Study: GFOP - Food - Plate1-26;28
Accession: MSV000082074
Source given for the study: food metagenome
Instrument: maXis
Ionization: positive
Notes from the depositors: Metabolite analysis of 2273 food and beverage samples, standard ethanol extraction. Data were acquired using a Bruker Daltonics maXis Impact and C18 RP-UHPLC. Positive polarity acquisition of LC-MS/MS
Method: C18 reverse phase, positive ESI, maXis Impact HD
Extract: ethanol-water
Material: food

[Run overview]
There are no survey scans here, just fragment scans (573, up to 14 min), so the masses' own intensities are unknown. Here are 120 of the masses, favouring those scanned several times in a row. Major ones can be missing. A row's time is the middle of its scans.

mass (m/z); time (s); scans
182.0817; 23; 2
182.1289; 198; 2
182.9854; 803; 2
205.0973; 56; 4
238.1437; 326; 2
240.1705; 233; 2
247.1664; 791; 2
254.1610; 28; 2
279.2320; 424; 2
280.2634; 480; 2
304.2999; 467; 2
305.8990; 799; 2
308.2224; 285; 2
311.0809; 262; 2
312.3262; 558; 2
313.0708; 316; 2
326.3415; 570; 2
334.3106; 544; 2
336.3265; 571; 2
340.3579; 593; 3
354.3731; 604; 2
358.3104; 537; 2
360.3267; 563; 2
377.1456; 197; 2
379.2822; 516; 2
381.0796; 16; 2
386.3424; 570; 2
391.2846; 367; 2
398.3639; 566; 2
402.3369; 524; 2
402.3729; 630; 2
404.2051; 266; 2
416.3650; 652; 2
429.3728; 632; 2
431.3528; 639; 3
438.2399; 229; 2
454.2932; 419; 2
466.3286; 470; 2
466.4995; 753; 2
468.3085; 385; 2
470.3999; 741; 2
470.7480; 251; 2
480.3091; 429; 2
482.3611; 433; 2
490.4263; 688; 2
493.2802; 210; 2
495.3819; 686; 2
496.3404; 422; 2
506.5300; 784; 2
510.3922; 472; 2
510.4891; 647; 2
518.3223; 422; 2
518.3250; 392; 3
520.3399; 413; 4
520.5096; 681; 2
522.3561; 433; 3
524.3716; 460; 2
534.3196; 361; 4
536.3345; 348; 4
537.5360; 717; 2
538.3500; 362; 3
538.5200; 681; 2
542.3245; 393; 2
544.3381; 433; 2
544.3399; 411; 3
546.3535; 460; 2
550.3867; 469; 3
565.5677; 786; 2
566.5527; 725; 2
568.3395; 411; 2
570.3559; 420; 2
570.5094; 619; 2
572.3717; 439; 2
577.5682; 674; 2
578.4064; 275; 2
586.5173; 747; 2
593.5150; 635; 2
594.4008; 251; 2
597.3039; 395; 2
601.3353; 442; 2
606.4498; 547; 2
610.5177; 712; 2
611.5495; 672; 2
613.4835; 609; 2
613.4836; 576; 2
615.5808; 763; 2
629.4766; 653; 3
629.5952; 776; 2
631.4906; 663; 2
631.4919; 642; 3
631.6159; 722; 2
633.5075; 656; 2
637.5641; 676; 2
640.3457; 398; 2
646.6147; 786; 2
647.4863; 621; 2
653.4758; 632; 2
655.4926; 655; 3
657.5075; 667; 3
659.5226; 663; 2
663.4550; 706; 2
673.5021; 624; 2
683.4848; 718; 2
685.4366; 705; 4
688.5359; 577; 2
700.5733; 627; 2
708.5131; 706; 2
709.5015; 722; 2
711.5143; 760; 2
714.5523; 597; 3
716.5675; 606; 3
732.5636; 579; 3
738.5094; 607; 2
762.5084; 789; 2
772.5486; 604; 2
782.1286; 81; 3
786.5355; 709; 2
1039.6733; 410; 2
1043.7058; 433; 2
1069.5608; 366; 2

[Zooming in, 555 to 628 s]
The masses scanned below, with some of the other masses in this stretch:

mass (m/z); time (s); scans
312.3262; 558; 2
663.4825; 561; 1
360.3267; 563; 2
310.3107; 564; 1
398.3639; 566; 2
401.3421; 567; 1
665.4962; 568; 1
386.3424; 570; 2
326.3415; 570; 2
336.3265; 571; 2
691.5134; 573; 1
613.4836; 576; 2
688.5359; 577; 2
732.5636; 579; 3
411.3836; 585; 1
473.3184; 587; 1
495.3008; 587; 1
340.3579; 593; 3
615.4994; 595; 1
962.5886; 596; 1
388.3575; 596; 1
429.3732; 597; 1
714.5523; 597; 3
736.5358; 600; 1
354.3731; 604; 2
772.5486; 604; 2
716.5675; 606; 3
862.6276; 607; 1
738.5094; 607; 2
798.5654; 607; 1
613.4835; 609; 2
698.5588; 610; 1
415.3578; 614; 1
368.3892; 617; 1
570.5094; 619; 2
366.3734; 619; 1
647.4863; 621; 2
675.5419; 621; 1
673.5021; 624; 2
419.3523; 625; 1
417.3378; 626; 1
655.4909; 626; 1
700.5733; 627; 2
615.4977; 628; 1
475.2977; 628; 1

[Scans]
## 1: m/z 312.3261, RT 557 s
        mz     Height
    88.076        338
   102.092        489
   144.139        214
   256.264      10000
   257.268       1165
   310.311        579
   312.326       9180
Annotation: Ion C20H42NO+, likely [M+H]+ of C20H41NO; structure open. Estimated probability 0.98.
Chance of each structure for C20H41NO [M+H]+: 0.09 Palmitamide, N-isobutyl-, CCCCCCCCCCCCCCCC(=O)NCC(C)C; 0.08 N-butylhexadecanamide, CCCCCCCCCCCCCCCC(=O)NCCCC; 0.83 not listed
Peaks: 312.326: C20H42NO+ (precursor); 256.264: C16H34NO+ loss of C4H8; 102.092: C5H12NO+

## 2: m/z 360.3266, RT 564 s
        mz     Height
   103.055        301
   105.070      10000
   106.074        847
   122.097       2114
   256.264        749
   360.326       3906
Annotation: Likely C16 0 N-Acyl 2-phenylethylamine, CCCCCCCCCCCCCCCC(=O)NCCc1ccccc1 or a close isomer (C24H41NO, [M+H]+). Estimated probability 0.80. Class: Fatty Acyls.
Peaks: 360.326: C24H42NO+ (precursor); 256.264: C16H34NO+; 122.097: C8H12N+; 105.070: C8H9+

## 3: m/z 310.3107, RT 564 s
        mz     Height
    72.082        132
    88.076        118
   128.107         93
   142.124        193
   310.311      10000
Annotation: Composition C20H40NO+; not identified further. This scan alone may not settle the call. Estimated probability 0.93.
Chance of each structure for C20H39NO [M+H]+: 0.09 N-[(Z)-octadec-9-enyl]acetamide, CCCCCCCCC=CCCCCCCCCNC(C)=O; 0.04 1-Hexadecanoylpyrrolidine, CCCCCCCCCCCCCCCC(=O)N1CCCC1; 0.04 5,9-dimethyl-N-octyldec-8-enamide, CCCCCCCCNC(=O)CCCC(C)CCC=C(C)C; 0.83 not listed
Peaks: 310.311: C20H40NO+ (precursor); 142.124: C8H16NO+; 128.107: C7H14NO+; 88.076: C4H10NO+

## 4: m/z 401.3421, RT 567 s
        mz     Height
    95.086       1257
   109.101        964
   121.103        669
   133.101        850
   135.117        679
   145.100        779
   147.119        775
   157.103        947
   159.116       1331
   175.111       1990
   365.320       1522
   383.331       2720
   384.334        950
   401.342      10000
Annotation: Ion C27H45O2+, likely [M+H]+ of C27H44O2; structure open. Estimated probability 0.95. Class: Steroids and steroid derivatives.
Peaks: 401.342: C27H45O2+ (precursor); 383.331: C27H43O+ loss of H2O; 365.320: C27H41+ loss of 2 H2O; 175.111: C12H15O+; 135.117: C10H15+; 133.101: C10H13+; 109.101: C8H13+; 95.086: C7H11+

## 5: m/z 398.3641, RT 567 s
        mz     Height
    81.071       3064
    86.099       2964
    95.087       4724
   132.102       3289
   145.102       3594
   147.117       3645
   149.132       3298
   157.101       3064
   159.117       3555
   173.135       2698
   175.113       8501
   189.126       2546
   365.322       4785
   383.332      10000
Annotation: Composition C24H48NO3+; not identified further. This scan alone may not settle the call.

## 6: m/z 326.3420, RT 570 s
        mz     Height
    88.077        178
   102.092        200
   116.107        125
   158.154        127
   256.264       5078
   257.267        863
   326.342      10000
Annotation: Ion C21H44NO+, likely [M+H]+ of C21H43NO; structure open. Estimated probability 1.00. Class: Fatty Acyls.
Chance of each structure for C21H43NO [M+H]+: 0.16 amylamine-C16:0, CCCCCCCCCCCCCCCC(=O)NCCCCC; 0.10 N-(3-methylbutyl)hexadecanamide, CCCCCCCCCCCCCCCC(=O)NCCC(C)C; 0.06 CCCCCCCCCCCCCCCC(=O)NCC(C)CC (in silico); 0.68 not listed
Peaks: 326.342: C21H44NO+ (precursor); 256.264: C16H34NO+ loss of C5H10

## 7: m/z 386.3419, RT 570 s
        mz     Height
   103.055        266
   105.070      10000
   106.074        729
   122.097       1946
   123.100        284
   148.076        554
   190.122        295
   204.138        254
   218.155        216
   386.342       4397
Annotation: A weak lead: FA 18:1 amide of phenethylamine, C26H43NO, [M+H]+. Estimated probability 0.52.
Peaks: 386.342: C26H44NO+ (precursor); 148.076: C9H10NO+; 122.097: C8H12N+; 105.070: C8H9+

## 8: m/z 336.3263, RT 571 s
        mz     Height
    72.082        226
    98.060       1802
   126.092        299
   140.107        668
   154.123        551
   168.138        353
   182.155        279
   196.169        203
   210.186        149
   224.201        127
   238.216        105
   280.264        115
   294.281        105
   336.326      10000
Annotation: A weak lead: FA 18:1 amide of pyrrolidine, C22H41NO, [M+H]+. Estimated probability 0.56.
Peaks: 336.326: C22H42NO+ (precursor); 280.264: C18H34NO+ loss of C4H8; 238.216: C15H28NO+ loss of C7H14; 224.201: C14H26NO+; 210.186: C13H24NO+; 196.169: C12H22NO+; 182.155: C11H20NO+; 168.138: C10H18NO+; 154.123: C9H16NO+; 140.107: C8H14NO+; 126.092: C7H12NO+; 98.060: C5H8NO+

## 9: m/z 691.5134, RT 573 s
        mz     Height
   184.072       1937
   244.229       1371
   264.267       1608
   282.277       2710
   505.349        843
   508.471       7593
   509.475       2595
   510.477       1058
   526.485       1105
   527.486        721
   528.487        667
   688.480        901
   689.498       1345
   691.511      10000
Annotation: Ion formula probably C39H72NaO8+. This scan alone may not settle the call.

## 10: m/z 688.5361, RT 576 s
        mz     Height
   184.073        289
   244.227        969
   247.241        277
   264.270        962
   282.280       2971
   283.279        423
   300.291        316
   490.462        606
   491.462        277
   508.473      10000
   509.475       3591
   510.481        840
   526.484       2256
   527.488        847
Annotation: A weak lead: HexCer 32:1;O3, C38H73NO9, [M+H]+. Estimated probability 0.55.
Peaks: 526.484: C32H64NO4+; 508.473: C32H62NO3+; 490.462: C32H60NO2+; 282.280: C18H36NO+; 244.227: C14H30NO2+

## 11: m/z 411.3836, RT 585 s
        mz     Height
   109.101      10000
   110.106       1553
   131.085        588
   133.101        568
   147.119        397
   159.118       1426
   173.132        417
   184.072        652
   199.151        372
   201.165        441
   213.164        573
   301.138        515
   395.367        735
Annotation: Ion C26H51O3+, likely [M+H]+ of C26H50O3; structure open. This scan alone may not settle the call. Estimated probability 0.88.
Peaks: 201.165: C15H21+; 159.118: C12H15+; 133.101: C10H13+; 131.085: C10H11+; 109.101: C8H13+

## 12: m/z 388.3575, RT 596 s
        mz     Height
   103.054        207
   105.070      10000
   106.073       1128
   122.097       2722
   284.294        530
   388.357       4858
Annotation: Tentatively N-(2-phenylethyl)octadecanamide, CCCCCCCCCCCCCCCCCC(=O)NCCc1ccccc1 or a related isomer (C26H45NO, [M+H]+). The candidate was generated in silico. Estimated probability 0.67. Class: Fatty Acyls.
Peaks: 388.357: C26H46NO+ (precursor); 284.294: C18H38NO+; 122.097: C8H12N+; 105.070: C8H9+

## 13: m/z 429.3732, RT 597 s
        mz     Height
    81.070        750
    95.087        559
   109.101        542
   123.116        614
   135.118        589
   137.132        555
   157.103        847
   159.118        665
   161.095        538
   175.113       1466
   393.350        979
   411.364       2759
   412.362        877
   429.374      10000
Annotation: Composition C29H49O2+; not identified further. Estimated probability 0.96. Class: Prenol lipids. This scan alone may not settle the call.
Chance of each structure for C29H48O2 [M+H]+: 0.23 Cc1c(C)c2c(c(C)c1O)CCC(C)(C=CCC(C)CCCC(C)CCCC(C)C)O2; 0.77 not listed
Peaks: 429.374: C29H49O2+ (precursor); 411.364: C29H47O+ loss of H2O; 161.095: C11H13O+; 159.118: C12H15+; 137.132: C10H17+; 135.118: C10H15+; 109.101: C8H13+; 95.087: C7H11+; 81.070: C6H9+

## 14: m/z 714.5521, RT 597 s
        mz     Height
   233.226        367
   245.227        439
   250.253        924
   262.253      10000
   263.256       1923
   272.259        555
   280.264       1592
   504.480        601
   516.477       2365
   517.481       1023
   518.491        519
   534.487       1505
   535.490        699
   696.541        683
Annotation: A weak lead: HexCer 34:2;O3, C40H75NO9, [M+H]+. Estimated probability 0.53.
Peaks: 696.541: C40H74NO8+ loss of H2O; 516.477: C34H62NO2+; 504.480: C33H62NO2+; 280.264: C18H34NO+; 272.259: C16H34NO2+; 262.253: C18H32N+; 250.253: C17H32N+; 245.227: C18H29+

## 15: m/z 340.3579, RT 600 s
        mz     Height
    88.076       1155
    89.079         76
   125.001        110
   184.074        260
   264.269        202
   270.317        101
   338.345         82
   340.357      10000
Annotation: Ion formula probably C22H46NO+. Estimated probability 0.84.
Chance of each structure for C22H45NO [M+H]+: 0.11 Docosanamide, CCCCCCCCCCCCCCCCCCCCCC(N)=O; 0.04 4-(16-methylheptadecyl)morpholine, CC(C)CCCCCCCCCCCCCCCN1CCOCC1; 0.04 4-octadecylmorpholine, CCCCCCCCCCCCCCCCCCN1CCOCC1; 0.81 not listed
Peaks: 340.357: C22H46NO+ (precursor); 88.076: C4H10NO+

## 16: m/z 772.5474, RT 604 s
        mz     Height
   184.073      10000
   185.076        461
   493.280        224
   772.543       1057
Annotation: Probably PC 34:3;O, C42H78NO9P, as [M+H]+. Estimated probability 0.85.
Peaks: 772.543: C42H79NO9P+ (precursor); 184.073: C5H15NO4P+

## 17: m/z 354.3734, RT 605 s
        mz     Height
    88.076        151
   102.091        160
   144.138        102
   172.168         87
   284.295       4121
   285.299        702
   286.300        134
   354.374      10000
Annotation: Ion C23H48NO+, likely [M+H]+ of C23H47NO; structure open. Estimated probability 1.00. Class: Fatty Acyls.
Peaks: 354.374: C23H48NO+ (precursor); 284.295: C18H38NO+ loss of C5H10

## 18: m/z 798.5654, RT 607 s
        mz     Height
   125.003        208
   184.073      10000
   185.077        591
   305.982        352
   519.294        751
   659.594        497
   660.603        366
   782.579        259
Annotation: Ion C44H81NO9P+, likely [M+H]+ of C44H80NO9P; structure open. Estimated probability 0.80. Class: Glycerophospholipids.
Peaks: 184.073: C5H15NO4P+

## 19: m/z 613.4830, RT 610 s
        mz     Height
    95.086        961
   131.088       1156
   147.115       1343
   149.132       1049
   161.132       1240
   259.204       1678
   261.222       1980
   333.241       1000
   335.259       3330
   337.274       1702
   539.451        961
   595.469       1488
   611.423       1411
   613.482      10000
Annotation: Composition C39H65O5+; not identified further. This scan alone may not settle the call.

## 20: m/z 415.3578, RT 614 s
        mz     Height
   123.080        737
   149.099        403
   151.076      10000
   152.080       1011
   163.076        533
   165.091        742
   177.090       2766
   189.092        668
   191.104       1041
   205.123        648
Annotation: Ion formula probably C28H47O2+. Estimated probability 0.87. Class: Prenol lipids.
Chance of each structure for C28H46O2 [M+H]+: 0.28 CC(C)=CCCC(C)CCCC(C)CCCC1(C)CCc2cc(O)c(C)c(C)c2O1; 0.13 CC(C)=CCCC(C)CCCC(C)CCCC1(C)CCc2c(C)c(O)cc(C)c2O1; 0.59 not listed
Peaks: 205.123: C13H17O2+; 189.092: C12H13O2+; 165.091: C10H13O2+; 163.076: C10H11O2+; 151.076: C9H11O2+; 123.080: C8H11O+

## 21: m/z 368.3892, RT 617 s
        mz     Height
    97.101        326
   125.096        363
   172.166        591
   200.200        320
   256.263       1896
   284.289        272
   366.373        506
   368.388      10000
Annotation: Composition C24H50NO+; not identified further.

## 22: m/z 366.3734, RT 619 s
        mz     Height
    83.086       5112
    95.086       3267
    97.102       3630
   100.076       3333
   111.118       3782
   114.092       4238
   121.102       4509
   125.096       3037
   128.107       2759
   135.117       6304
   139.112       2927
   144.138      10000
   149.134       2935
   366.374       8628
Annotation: Ion C24H48NO+, likely [M+H]+ of C24H47NO; structure open. Estimated probability 0.79.
Peaks: 366.374: C24H48NO+ (precursor); 144.138: C8H18NO+; 139.112: C9H15O+; 135.117: C10H15+; 128.107: C7H14NO+; 125.096: C8H13O+; 121.102: C9H13+; 114.092: C6H12NO+; 111.118: C8H15+; 100.076: C5H10NO+; 97.102: C7H13+; 95.086: C7H11+; 83.086: C6H11+

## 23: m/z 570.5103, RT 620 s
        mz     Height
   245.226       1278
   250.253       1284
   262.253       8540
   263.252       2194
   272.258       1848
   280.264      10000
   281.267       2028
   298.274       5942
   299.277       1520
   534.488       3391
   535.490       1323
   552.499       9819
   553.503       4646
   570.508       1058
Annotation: Ion C34H68NO5+, likely [M+H]+ of C34H67NO5; structure open. Estimated probability 0.99.
Peaks: 570.508: C34H68NO5+ (precursor); 552.499: C34H66NO4+ loss of H2O; 534.488: C34H64NO3+ loss of 2 H2O; 298.274: C18H36NO2+; 280.264: C18H34NO+; 272.258: C16H34NO2+; 262.253: C18H32N+; 250.253: C17H32N+; 245.226: C18H29+

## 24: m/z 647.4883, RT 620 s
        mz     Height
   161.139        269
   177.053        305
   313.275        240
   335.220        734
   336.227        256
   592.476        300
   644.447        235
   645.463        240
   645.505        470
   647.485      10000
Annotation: Ion formula probably C37H68NaO7+. This scan alone may not settle the call. Estimated probability 0.73.
Peaks: 647.485: C37H68NaO7+ (precursor); 335.220: C18H32NaO4+; 313.275: C19H37O3+; 177.053: C8H10NaO3+

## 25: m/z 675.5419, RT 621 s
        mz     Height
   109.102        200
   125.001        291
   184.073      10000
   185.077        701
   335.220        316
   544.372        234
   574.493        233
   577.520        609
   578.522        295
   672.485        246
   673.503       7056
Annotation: Fragments are those of a sphingomyelin. Mass fits SM 32:1;O2, C37H75N2O6P, as [M+H]+. Sum composition; the individual chains are not resolved.
Peaks: 184.073: C5H15NO4P+

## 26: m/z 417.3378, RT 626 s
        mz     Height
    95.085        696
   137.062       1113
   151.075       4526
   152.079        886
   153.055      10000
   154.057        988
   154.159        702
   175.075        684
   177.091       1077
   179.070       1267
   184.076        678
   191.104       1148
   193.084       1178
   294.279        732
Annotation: Ion C27H45O3+, likely [M+H]+ of C27H44O3; structure open. This scan alone may not settle the call. Estimated probability 0.79.
Chance of each structure for C27H44O3 [M+H]+: 0.29 Octadecyl cis-p-coumarate, CCCCCCCCCCCCCCCCCCOC(=O)C=Cc1ccc(O)cc1; 0.04 3-(4-octadecoxyphenyl)prop-2-enoic acid, CCCCCCCCCCCCCCCCCCOc1ccc(C=CC(=O)O)cc1; 0.67 not listed
Peaks: 179.070: C10H11O3+; 177.091: C11H13O2+; 175.075: C11H11O2+; 153.055: C8H9O3+; 151.075: C9H11O2+; 95.085: C7H11+

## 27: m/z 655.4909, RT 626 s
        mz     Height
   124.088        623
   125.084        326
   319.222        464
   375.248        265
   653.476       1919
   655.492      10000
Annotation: Ion formula probably C39H68NaO6+. This scan alone may not settle the call.

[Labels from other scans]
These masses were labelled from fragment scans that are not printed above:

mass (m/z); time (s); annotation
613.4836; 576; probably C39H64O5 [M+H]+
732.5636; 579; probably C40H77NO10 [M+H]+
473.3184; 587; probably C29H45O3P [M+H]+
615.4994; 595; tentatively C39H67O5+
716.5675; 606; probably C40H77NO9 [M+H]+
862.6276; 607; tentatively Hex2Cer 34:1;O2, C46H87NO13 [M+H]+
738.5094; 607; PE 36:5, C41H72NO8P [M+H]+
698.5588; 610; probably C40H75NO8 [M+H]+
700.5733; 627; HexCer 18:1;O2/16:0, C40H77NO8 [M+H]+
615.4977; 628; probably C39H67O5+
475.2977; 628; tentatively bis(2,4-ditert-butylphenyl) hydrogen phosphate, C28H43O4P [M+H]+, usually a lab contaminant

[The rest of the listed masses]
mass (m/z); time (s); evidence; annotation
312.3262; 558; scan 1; probably C20H41NO [M+H]+
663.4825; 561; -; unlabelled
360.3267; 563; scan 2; likely C16 0 N-Acyl 2-phenylethylamine or an isomer, C24H41NO [M+H]+
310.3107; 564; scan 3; probably C20H40NO+
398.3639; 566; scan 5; probably C24H48NO3+
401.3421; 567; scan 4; probably C27H44O2 [M+H]+
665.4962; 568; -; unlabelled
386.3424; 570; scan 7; tentatively FA 18:1 amide of phenethylamine, C26H43NO [M+H]+
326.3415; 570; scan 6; probably C21H43NO [M+H]+
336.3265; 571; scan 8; tentatively FA 18:1 amide of pyrrolidine, C22H41NO [M+H]+, usually a lab contaminant
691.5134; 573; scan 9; tentatively C39H72NaO8+
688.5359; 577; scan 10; tentatively HexCer 32:1;O3, C38H73NO9 [M+H]+
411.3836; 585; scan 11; probably C26H50O3 [M+H]+
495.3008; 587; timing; probably [M+Na]+ of the molecule that gives 473.3184 (C29H45O3P)
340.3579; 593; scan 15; tentatively C22H46NO+
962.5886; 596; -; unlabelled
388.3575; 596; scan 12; tentatively N-(2-phenylethyl)octadecanamide or an isomer, C26H45NO [M+H]+
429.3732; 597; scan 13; probably C29H49O2+
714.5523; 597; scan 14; tentatively HexCer 34:2;O3, C40H75NO9 [M+H]+
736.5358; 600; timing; probably [M+Na]+ of the molecule that gives 714.5523 (tentatively HexCer 34:2;O3)
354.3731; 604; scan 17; probably C23H47NO [M+H]+
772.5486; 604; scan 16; likely PC 34:3;O, C42H78NO9P [M+H]+
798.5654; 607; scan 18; probably C44H80NO9P [M+H]+
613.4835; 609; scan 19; probably C39H65O5+
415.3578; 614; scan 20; tentatively C28H47O2+
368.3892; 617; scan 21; probably C24H50NO+
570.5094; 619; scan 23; probably C34H67NO5 [M+H]+
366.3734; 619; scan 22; probably C24H47NO [M+H]+
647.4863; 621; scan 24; tentatively C37H68NaO7+
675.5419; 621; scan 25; SM 32:1;O2, C37H75N2O6P [M+H]+
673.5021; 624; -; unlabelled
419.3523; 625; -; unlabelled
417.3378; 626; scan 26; probably C27H44O3 [M+H]+
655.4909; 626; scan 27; tentatively C39H68NaO6+

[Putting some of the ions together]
- At 587 s, 2 masses probably come from one molecule, C29H45O3P: 473.3184 [M+H]+ and 495.3008 [M+Na]+.
- At 597 s, 2 masses probably come from one molecule, tentatively HexCer 34:2;O3 (C40H75NO9): 714.5523 [M+H]+ and 736.5358 [M+Na]+.